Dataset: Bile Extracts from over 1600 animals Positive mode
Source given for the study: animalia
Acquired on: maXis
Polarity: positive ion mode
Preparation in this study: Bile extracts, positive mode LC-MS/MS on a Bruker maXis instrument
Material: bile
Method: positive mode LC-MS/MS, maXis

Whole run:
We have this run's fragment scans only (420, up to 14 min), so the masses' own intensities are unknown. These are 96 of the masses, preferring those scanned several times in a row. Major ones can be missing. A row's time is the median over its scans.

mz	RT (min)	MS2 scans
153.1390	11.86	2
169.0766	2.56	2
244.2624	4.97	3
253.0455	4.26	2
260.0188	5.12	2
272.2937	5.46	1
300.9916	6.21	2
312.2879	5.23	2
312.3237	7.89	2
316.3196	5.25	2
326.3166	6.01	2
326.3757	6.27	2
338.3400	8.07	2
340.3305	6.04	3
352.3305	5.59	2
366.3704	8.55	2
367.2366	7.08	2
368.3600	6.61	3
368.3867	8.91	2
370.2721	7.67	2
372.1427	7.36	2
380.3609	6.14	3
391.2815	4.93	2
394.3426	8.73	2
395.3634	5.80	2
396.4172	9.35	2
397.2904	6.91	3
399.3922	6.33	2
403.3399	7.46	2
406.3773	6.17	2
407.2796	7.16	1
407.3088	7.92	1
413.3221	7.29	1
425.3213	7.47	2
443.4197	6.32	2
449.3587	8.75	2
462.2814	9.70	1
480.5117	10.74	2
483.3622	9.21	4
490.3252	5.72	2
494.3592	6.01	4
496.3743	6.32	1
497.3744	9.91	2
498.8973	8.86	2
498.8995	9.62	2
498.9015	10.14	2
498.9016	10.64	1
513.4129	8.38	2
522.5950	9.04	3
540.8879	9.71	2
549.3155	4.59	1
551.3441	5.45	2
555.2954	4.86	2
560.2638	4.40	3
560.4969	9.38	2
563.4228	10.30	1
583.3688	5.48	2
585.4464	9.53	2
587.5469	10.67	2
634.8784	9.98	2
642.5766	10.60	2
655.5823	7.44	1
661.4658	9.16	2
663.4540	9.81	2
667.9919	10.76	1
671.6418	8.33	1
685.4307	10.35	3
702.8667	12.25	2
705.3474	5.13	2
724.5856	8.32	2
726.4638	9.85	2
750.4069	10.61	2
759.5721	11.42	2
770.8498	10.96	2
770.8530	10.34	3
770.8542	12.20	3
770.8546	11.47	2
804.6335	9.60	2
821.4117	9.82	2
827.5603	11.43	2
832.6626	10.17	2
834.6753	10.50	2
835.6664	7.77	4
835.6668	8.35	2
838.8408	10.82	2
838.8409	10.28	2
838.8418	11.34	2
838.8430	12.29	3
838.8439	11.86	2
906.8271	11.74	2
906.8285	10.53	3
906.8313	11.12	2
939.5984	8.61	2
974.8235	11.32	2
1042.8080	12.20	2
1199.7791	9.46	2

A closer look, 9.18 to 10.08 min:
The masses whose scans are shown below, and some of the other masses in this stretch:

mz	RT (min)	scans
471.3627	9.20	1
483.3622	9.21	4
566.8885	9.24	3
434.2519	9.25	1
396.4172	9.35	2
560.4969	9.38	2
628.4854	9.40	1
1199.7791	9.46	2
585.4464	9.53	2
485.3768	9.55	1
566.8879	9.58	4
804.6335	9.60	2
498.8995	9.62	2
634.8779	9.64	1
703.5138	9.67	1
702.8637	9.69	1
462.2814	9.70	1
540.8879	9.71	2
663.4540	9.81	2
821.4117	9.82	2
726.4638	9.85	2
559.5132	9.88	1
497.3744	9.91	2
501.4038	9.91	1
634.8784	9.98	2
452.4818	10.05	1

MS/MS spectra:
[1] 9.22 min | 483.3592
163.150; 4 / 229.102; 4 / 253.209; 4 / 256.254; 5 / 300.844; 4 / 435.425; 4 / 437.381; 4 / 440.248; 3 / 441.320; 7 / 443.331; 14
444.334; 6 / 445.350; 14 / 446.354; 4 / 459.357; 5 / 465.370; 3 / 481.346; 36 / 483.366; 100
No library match. Formula candidates: C35H47O+ 0.39.

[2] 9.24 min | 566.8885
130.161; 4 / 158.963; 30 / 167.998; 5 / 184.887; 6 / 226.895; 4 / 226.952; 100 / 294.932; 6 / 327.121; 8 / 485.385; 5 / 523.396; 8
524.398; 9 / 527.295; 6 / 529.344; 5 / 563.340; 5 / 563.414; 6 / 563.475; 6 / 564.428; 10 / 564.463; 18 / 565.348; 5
Likely salt cluster ion. This scan alone may not settle the call.

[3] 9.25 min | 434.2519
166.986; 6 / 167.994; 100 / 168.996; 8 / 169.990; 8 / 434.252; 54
Best ion formula, uncertain: C25H40NOS2+.
Ranked candidates for C25H39NOS2 [M+H]+:
- CCCCCCCCCCCCCCCCCC(=O)Sc1nc2ccccc2s1 (in silico), p=0.11
- other, p=0.89
Fragment ions:
- m/z 167.994 C7H6NS2+
- m/z 434.252 C25H40NOS2+ (precursor)

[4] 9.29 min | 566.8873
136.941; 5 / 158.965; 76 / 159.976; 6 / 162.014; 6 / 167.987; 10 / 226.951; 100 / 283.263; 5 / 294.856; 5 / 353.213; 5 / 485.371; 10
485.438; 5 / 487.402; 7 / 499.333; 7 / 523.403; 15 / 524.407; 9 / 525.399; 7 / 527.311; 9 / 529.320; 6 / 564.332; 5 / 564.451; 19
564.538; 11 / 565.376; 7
Likely salt cluster ion.

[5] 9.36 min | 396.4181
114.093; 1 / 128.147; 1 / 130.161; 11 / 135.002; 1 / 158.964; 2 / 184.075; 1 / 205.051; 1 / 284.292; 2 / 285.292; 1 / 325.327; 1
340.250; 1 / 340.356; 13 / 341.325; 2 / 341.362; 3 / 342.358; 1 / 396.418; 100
The ion is C26H54NO+. This scan alone may not settle the call.

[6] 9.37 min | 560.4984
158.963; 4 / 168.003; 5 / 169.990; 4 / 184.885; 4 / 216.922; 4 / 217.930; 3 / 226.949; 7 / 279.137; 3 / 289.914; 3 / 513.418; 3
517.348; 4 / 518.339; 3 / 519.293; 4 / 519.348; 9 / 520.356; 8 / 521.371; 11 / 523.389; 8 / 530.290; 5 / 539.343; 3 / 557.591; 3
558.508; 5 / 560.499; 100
Best ion formula, uncertain: C36H66NO3+. This scan alone may not settle the call.

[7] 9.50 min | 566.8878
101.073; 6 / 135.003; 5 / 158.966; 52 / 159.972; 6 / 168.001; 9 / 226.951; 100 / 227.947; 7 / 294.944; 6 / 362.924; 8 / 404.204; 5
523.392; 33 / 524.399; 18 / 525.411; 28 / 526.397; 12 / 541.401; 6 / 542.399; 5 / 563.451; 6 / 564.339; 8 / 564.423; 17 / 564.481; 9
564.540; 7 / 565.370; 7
Likely salt cluster ion. This scan alone may not settle the call.

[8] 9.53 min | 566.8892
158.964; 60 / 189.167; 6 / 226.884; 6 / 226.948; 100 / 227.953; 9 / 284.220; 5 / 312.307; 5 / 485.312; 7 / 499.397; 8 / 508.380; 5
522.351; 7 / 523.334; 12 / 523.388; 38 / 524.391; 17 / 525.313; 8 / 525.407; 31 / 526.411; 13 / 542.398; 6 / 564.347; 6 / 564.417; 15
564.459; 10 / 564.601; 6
Likely salt cluster ion. This scan alone may not settle the call.

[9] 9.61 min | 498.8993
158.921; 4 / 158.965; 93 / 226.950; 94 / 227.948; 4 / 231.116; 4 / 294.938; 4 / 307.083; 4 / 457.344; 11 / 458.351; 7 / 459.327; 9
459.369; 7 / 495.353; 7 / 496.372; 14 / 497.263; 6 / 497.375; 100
Likely salt cluster ion.

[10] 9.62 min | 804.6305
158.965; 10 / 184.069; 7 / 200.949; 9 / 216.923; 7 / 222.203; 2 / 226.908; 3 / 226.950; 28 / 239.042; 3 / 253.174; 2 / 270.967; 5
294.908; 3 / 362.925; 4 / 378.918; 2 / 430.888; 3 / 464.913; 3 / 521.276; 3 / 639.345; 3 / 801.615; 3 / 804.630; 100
The ion is C46H87NNaO8+. Another ion of the same compound would help confirm this.

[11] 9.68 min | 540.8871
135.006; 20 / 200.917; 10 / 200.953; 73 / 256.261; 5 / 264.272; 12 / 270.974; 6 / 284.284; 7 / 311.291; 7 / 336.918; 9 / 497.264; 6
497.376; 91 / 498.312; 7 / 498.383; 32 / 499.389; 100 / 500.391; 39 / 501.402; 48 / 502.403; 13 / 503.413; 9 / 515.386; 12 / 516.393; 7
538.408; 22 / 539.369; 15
Likely inorganic or metal-containing ion. This scan alone may not settle the call.

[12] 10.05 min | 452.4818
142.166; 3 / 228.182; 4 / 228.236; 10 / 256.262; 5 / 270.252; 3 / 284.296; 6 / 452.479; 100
Ion C30H62NO+, likely [M+H]+ of C30H61NO; structure open.

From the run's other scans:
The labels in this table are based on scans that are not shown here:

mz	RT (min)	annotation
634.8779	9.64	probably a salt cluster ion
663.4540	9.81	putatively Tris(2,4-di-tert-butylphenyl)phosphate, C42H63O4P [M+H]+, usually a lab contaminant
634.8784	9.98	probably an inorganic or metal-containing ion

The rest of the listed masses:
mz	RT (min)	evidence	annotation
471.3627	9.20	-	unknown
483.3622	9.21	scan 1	unknown
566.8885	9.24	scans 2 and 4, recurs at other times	probably a salt cluster ion (perhaps background, or a peak's tail)
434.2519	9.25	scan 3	tentatively C25H40NOS2+
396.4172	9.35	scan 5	probably C26H54NO+
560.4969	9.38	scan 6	tentatively C36H66NO3+
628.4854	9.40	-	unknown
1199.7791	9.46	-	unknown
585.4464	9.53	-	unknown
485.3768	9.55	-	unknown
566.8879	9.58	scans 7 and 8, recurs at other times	probably a salt cluster ion (perhaps background, or a peak's tail)
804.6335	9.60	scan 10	probably C46H87NNaO8+
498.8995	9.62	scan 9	probably a salt cluster ion
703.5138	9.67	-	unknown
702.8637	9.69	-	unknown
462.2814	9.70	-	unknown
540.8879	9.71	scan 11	probably an inorganic or metal-containing ion
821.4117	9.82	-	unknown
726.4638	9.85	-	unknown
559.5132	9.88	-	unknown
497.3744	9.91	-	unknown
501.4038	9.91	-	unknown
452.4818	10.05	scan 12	probably C30H61NO [M+H]+